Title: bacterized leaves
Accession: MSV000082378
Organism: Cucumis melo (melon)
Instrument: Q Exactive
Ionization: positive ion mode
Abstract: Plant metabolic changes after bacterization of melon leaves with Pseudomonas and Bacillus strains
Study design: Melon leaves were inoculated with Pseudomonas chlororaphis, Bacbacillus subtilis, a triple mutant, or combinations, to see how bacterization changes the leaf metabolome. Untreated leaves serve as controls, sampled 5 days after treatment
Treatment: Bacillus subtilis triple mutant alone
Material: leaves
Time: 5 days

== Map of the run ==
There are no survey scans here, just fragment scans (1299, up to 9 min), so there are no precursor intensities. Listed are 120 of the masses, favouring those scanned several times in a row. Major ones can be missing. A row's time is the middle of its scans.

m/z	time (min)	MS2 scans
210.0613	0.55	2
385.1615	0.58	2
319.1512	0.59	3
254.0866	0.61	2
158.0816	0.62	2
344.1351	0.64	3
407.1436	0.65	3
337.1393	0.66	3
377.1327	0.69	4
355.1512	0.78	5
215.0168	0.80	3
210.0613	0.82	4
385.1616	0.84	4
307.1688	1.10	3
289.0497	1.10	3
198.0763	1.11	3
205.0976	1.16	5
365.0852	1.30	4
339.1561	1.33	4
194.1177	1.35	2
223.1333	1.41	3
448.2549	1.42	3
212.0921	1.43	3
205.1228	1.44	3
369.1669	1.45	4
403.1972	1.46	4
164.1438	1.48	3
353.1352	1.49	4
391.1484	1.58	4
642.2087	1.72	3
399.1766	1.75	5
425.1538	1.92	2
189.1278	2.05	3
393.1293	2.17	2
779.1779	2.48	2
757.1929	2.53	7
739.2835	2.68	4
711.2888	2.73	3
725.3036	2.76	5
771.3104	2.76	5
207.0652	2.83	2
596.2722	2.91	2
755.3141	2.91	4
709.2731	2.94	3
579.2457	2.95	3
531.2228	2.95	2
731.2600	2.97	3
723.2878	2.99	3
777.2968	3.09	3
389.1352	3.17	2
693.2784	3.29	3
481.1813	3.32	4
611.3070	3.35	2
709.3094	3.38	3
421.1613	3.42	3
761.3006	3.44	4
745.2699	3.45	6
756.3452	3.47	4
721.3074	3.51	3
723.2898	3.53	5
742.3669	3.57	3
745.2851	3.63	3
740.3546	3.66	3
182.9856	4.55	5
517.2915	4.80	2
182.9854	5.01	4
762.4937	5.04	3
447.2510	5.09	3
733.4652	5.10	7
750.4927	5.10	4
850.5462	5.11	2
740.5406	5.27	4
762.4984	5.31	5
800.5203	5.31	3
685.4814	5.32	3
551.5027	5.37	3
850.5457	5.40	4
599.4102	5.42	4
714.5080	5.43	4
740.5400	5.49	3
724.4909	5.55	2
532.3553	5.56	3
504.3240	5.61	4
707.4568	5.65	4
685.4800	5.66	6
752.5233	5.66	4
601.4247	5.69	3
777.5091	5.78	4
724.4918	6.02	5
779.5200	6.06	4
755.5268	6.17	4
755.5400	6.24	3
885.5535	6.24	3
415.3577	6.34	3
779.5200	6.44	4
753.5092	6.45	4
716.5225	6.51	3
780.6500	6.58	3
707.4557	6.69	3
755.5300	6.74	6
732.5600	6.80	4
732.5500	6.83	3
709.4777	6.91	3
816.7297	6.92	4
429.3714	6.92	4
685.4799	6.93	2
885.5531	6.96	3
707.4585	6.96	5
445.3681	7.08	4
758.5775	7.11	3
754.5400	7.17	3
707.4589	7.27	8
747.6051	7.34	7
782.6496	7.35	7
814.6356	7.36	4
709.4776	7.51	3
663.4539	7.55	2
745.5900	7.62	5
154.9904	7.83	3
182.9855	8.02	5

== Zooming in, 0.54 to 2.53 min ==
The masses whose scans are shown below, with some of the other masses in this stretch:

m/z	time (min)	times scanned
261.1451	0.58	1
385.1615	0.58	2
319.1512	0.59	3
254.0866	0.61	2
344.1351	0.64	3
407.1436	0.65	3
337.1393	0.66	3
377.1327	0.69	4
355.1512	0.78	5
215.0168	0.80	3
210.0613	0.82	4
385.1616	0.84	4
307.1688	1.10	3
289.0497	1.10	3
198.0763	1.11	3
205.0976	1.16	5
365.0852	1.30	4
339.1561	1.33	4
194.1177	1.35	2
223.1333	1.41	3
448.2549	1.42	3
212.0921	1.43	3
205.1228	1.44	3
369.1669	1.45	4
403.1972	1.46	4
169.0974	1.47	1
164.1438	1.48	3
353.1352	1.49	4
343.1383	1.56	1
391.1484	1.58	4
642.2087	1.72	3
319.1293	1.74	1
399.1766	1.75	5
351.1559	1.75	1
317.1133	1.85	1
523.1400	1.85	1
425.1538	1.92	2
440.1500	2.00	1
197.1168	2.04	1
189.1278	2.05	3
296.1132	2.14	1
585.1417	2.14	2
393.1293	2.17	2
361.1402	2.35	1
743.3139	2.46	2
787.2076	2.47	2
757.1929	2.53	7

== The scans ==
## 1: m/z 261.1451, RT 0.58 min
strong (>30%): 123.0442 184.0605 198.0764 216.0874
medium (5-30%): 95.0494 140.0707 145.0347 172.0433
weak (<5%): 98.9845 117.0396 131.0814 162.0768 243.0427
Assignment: Ion formula C11H21N2O5+; adduct and structure open.
Assigned peaks:
95.0494: C6H7O+
123.0442: C7H7O2+
140.0707: C7H10NO2+
184.0605: C8H10NO4+
198.0764: C9H12NO4+
216.0874: C9H14NO5+ (C2H7N lost)

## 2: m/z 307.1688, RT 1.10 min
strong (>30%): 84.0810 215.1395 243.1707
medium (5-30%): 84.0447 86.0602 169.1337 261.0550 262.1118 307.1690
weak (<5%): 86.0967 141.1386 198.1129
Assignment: Formula C13H26N2O4S ([M+H]+), rings plus double bonds: 2. No structure assigned.
Assigned peaks:
84.0447: C4H6NO+
84.0810: C5H10N+
86.0602: C4H8NO+
169.1337: C9H17N2O+
215.1395: C10H19N2O3+ (C3H8OS lost)
243.1707: C12H23N2O3+ (CH4OS lost)
262.1118: C11H20NO4S+ (C2H7N lost)
307.1690: precursor

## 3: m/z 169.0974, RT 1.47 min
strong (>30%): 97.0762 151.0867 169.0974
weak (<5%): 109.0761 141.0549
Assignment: Ion C8H13N2O2+, likely [M+H]+ of C8H12N2O2; structure open. Class: Azoles.
Assigned peaks:
97.0762: C5H9N2+ (C3H4O2 lost)
151.0867: C8H11N2O+ (H2O lost)
169.0974: precursor
Ranked candidates for C8H12N2O2 [M+H]+:
0.48 3-(3,5-dimethylpyrazol-1-yl)propanoic acid, Cc1cc(C)n(CCC(=O)O)n1
0.52 other

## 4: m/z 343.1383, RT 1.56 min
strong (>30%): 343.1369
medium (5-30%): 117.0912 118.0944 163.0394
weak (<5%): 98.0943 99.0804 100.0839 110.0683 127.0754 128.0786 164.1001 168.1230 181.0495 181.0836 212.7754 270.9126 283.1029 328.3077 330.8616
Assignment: Best ion formula, uncertain: C14H24NaO8+.
Assigned peaks:
99.0804: C6H11O+
117.0912: C6H13O2+
127.0754: C7H11O2+
163.0394: C9H7O3+
181.0495: C9H9O4+
181.0836: C8H14NaO3+
343.1369: precursor

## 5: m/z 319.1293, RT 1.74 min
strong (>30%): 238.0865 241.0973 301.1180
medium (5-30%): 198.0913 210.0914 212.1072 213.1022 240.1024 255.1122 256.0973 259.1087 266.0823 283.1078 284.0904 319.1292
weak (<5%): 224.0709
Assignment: Best ion formula, uncertain: C16H19N2O5+. Another ion of the same compound would help confirm this.
Assigned peaks:
198.0913: C13H12NO+
210.0914: C14H12NO+
212.1072: C14H14NO+
213.1022: C13H13N2O+
238.0865: C15H12NO2+
240.1024: C15H14NO2+ (CH5NO3 lost)
241.0973: C14H13N2O2+ (C2H6O3 lost)
255.1122: C15H15N2O2+ (CH2O2 + H2O lost)
256.0973: C15H14NO3+ (CH5NO2 lost)
259.1087: C14H15N2O3+ (C2H4O2 lost)
266.0823: C16H12NO3+ (2 H2O + NH3 lost)
283.1078: C16H15N2O3+ (2 H2O lost)
301.1180: C16H17N2O4+ (H2O lost)
319.1292: precursor

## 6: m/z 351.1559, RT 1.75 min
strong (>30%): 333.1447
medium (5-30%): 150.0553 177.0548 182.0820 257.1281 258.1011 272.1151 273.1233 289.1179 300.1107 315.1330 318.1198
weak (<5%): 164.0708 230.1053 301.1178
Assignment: Ion C17H23N2O6+, likely [M+H]+ of C17H22N2O6; structure open.
Assigned peaks:
150.0553: C8H8NO2+
177.0548: C10H9O3+
182.0820: C9H12NO3+
257.1281: C15H17N2O2+ (C2H6O4 lost)
273.1233: C15H17N2O3+ (C2H6O3 lost)
289.1179: C15H17N2O4+ (C2H6O2 lost)
301.1178: C16H17N2O4+
315.1330: C17H19N2O4+ (2 H2O lost)
333.1447: C17H21N2O5+ (H2O lost)

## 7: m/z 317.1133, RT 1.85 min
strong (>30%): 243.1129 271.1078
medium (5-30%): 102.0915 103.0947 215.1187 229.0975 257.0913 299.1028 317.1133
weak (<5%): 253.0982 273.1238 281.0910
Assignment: Ion formula C16H17N2O5+; adduct and structure open.
Assigned peaks:
215.1187: C13H15N2O+
229.0975: C13H13N2O2+ (C3H4O3 lost)
243.1129: C14H15N2O2+ (C2H2O3 lost)
257.0913: C14H13N2O3+ (C2H4O2 lost)
271.1078: C15H15N2O3+ (CH2O2 lost)
299.1028: C16H15N2O4+ (H2O lost)
317.1133: precursor

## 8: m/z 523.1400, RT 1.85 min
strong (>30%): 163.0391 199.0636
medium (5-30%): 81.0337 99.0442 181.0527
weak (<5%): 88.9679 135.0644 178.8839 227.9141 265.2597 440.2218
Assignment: Fragments with one fitting formula: 99.0442 C5H7O2+, 81.0337 C5H5O+. Formula: undetermined. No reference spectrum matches.

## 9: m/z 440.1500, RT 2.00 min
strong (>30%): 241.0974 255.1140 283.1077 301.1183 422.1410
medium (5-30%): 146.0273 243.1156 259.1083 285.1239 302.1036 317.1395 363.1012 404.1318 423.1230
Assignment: Ion C19H26N3O7S+, likely [M+H]+ of C19H25N3O7S; structure open.
Assigned peaks:
146.0273: C5H8NO2S+
241.0974: C14H13N2O2+
243.1156: C11H19N2O2S+
259.1083: C14H15N2O3+
283.1077: C16H15N2O3+
285.1239: C16H17N2O3+
301.1183: C16H17N2O4+
302.1036: C16H16NO5+
317.1395: C18H21O5+
363.1012: C17H19N2O5S+ (C2H7NO2 lost)
423.1230: C19H23N2O7S+ (NH3 lost)

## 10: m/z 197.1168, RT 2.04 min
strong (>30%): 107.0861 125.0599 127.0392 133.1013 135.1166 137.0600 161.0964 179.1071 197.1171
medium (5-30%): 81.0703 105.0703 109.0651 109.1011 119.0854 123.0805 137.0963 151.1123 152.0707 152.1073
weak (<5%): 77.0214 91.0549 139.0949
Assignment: Ion formula C11H17O3+; adduct and structure open.
Assigned peaks:
81.0703: C6H9+
91.0549: C7H7+
105.0703: C8H9+ (C3H8O3 lost)
107.0861: C8H11+ (C3H6O3 lost)
109.0651: C7H9O+ (C4H8O2 lost)
109.1011: C8H13+ (C3H4O3 lost)
119.0854: C9H11+ (C2H6O3 lost)
123.0805: C8H11O+ (C3H6O2 lost)
125.0599: C7H9O2+ (C4H8O lost)
127.0392: C6H7O3+ (C5H10 lost)
133.1013: C10H13+ (CH2O2 + H2O lost)
135.1166: C10H15+ (CH2O3 lost)
137.0600: C8H9O2+ (C3H8O lost)
137.0963: C9H13O+ (C2H4O2 lost)
151.1123: C10H15O+ (CH2O2 lost)
161.0964: C11H13O+ (2 H2O lost)
179.1071: C11H15O2+ (H2O lost)
197.1171: precursor

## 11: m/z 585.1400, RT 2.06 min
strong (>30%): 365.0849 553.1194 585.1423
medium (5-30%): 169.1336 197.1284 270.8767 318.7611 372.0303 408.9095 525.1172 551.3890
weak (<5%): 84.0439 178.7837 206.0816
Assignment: Best ion formula, uncertain: C23H30NaO16+. A better scan would help confirm this.
Assigned peaks:
365.0849: C15H18NaO9+
372.0303: C12H13NaO12+•
553.1194: C22H26NaO15+ (CH4O lost)
585.1423: precursor

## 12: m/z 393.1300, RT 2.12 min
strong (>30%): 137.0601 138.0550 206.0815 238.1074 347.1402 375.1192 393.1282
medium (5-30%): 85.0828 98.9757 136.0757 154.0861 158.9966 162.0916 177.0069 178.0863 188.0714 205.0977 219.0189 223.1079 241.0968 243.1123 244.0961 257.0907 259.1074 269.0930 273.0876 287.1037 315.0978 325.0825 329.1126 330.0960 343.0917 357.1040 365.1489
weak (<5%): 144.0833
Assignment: Formula only (level 4): C18H20N2O8, [M+H]+.
Assigned peaks:
136.0757: C8H10NO+
137.0601: C8H9O2+
138.0550: C7H8NO2+
154.0861: C8H12NO2+
162.0916: C10H12NO+
178.0863: C10H12NO2+
188.0714: C11H10NO2+
205.0977: C11H13N2O2+
206.0815: C11H12NO3+
223.1079: C11H15N2O3+
238.1074: C12H16NO4+
241.0968: C14H13N2O2+
243.1123: C14H15N2O2+
244.0961: C14H14NO3+
259.1074: C14H15N2O3+
269.0930: C15H13N2O3+
273.0876: C14H13N2O4+
287.1037: C15H15N2O4+
315.0978: C16H15N2O5+ (C2H6O3 lost)
325.0825: C17H13N2O5+
329.1126: C17H17N2O5+ (CH2O2 + H2O lost)
330.0960: C17H16NO6+ (CH5NO2 lost)
343.0917: C17H15N2O6+
375.1192: C18H19N2O7+ (H2O lost)
393.1282: precursor

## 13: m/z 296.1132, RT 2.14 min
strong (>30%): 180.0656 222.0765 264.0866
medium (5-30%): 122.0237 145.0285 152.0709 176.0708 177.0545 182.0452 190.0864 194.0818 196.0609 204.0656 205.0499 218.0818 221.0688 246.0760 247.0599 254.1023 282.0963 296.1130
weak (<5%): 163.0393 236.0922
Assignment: Ion C14H18NO6+, likely [M+H]+ of C14H17NO6; structure open.
Assigned peaks:
122.0237: C6H4NO2+
145.0285: C9H5O2+
152.0709: C8H10NO2+
163.0393: C9H7O3+
176.0708: C10H10NO2+
177.0545: C10H9O3+
180.0656: C9H10NO3+
182.0452: C8H8NO4+
190.0864: C11H12NO2+
194.0818: C10H12NO3+
196.0609: C9H10NO4+
204.0656: C11H10NO3+ (C3H8O3 lost)
205.0499: C11H9O4+ (C3H9NO2 lost)
218.0818: C12H12NO3+ (C2H6O3 lost)
222.0765: C11H12NO4+ (C3H6O2 lost)
236.0922: C12H14NO4+ (C2H4O2 lost)
246.0760: C13H12NO4+
247.0599: C13H11O5+
254.1023: C12H16NO5+ (C2H2O lost)
264.0866: C13H14NO5+ (CH4O lost)
282.0963: C13H16NO6+ (CH2 lost)
296.1130: precursor

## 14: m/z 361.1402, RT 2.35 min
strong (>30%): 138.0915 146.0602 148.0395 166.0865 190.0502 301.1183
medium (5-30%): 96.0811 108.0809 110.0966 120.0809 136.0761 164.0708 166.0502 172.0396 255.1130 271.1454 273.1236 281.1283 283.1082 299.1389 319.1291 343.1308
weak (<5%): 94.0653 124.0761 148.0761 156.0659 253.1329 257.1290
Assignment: Ion C18H21N2O6+, likely [M+H]+ of C18H20N2O6; structure open.
Assigned peaks:
94.0653: C6H8N+
96.0811: C6H10N+
108.0809: C7H10N+
110.0966: C7H12N+
120.0809: C8H10N+
124.0761: C7H10NO+
136.0761: C8H10NO+
138.0915: C8H12NO+
146.0602: C9H8NO+
148.0395: C8H6NO2+
148.0761: C9H10NO+
164.0708: C9H10NO2+
166.0502: C8H8NO3+
166.0865: C9H12NO2+
172.0396: C10H6NO2+
190.0502: C10H8NO3+
255.1130: C15H15N2O2+
257.1290: C15H17N2O2+
271.1454: C16H19N2O2+ (C2H2O4 lost)
273.1236: C15H17N2O3+ (C3H4O3 lost)
281.1283: C17H17N2O2+ (CH4O4 lost)
283.1082: C16H15N2O3+ (C2H6O3 lost)
299.1389: C17H19N2O3+ (CH2O3 lost)
301.1183: C16H17N2O4+ (C2H4O2 lost)
319.1291: C16H19N2O5+ (C2H2O lost)
343.1308: C18H19N2O5+ (H2O lost)

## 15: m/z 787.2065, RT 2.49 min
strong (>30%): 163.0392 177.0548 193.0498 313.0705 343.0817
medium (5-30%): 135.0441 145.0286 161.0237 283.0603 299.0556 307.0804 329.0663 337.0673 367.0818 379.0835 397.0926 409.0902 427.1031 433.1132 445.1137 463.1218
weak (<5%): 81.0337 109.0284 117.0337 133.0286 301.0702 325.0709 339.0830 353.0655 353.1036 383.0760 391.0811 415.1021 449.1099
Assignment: Ion C37H39O19+, likely [M+H]+ of C37H38O19; structure open.
Assigned peaks:
81.0337: C5H5O+
135.0441: C8H7O2+
145.0286: C9H5O2+
161.0237: C9H5O3+
163.0392: C9H7O3+
177.0548: C10H9O3+
193.0498: C10H9O4+
283.0603: C16H11O5+
299.0556: C16H11O6+
301.0702: C16H13O6+
307.0804: C15H15O7+
313.0705: C17H13O6+
329.0663: C17H13O7+
343.0817: C18H15O7+
353.0655: C19H13O7+
367.0818: C20H15O7+
379.0835: C21H15O7+
391.0811: C22H15O7+
397.0926: C21H17O8+
415.1021: C21H19O9+
427.1031: C22H19O9+
433.1132: C21H21O10+
445.1137: C22H21O10+
463.1218: C22H23O11+
Ranked candidates for C37H38O19 [M+H]+:
0.09 COc1cc(-c2cc(=O)c3c(O)c(C4OC(CO)C(O)C(O)C4OC4OC(COC(=O)C=Cc5ccc(O)c(O)c5)C(O)C(O)C4O)c(O)cc3o2)ccc1O (in silico)
0.06 COc1cc2oc(-c3ccc(O)c(O)c3)cc(=O)c2c(O)c1C1OC(CO)C(O)C(O)C1OC1OC(COC(=O)C=Cc2ccc(O)c(O)c2)C(O)C(O)C1O (in silico)
0.85 other

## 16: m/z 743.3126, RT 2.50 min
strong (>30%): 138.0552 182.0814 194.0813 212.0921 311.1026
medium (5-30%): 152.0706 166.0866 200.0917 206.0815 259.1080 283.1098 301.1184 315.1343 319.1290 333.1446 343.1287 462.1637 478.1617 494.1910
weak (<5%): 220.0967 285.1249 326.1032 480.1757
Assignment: Ion C27H55N2O19S+; neutral C27H51NO19S, RDBE 3; structure open.
Assigned peaks:
138.0552: C7H8NO2+
152.0706: C8H10NO2+
166.0866: C9H12NO2+
182.0814: C9H12NO3+
194.0813: C10H12NO3+
200.0917: C9H14NO4+
206.0815: C11H12NO3+
212.0921: C10H14NO4+
259.1080: C14H15N2O3+
301.1184: C16H17N2O4+
311.1026: C17H15N2O4+
315.1343: C17H19N2O4+
319.1290: C16H19N2O5+
333.1446: C17H21N2O5+
343.1287: C18H19N2O5+
462.1637: C16H32NO12S+
478.1617: C16H32NO13S+
480.1757: C16H34NO13S+
494.1910: C17H36NO13S+

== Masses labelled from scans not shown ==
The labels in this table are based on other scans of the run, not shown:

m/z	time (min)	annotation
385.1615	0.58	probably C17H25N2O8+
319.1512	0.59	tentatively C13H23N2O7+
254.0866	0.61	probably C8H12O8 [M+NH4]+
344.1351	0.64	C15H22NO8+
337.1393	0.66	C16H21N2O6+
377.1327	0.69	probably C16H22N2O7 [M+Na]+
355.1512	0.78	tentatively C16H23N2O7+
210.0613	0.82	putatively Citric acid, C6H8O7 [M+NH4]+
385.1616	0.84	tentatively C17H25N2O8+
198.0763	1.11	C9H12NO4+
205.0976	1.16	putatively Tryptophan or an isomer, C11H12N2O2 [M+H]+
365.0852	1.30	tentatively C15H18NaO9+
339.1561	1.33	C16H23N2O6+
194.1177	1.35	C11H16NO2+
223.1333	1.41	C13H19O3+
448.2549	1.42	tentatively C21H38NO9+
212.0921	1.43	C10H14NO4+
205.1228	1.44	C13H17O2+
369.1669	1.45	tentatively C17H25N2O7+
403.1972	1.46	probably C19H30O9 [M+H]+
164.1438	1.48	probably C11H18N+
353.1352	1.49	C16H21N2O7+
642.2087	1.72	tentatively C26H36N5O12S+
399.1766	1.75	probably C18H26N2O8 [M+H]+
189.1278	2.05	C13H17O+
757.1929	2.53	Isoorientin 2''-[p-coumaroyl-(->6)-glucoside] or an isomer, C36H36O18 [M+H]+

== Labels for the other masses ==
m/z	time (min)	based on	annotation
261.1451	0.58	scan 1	C11H21N2O5+
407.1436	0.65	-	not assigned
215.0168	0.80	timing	probably [M+Na]+ of the molecule that gives 210.0613 (putatively Citric acid)
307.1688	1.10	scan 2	probably C13H26N2O4S [M+H]+
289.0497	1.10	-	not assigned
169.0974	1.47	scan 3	probably C8H12N2O2 [M+H]+
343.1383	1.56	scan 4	tentatively C14H24NaO8+
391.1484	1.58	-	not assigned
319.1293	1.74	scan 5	tentatively C16H19N2O5+
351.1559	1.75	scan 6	probably C17H22N2O6 [M+H]+
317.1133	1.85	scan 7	C16H17N2O5+
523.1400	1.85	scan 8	not assigned
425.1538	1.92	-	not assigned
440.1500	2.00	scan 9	probably C19H25N3O7S [M+H]+
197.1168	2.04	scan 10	C11H17O3+
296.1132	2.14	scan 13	probably C14H17NO6 [M+H]+
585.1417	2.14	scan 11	tentatively C23H30NaO16+
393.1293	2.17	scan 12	probably C18H20N2O8 [M+H]+
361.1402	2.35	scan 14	probably C18H20N2O6 [M+H]+
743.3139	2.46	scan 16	C27H55N2O19S+
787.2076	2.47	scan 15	probably C37H38O19 [M+H]+

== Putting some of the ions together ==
- At 0.82 min, 2 masses probably come from one molecule, putatively Citric acid (C6H8O7): 210.0613 [M+NH4]+ and 215.0168 [M+Na]+.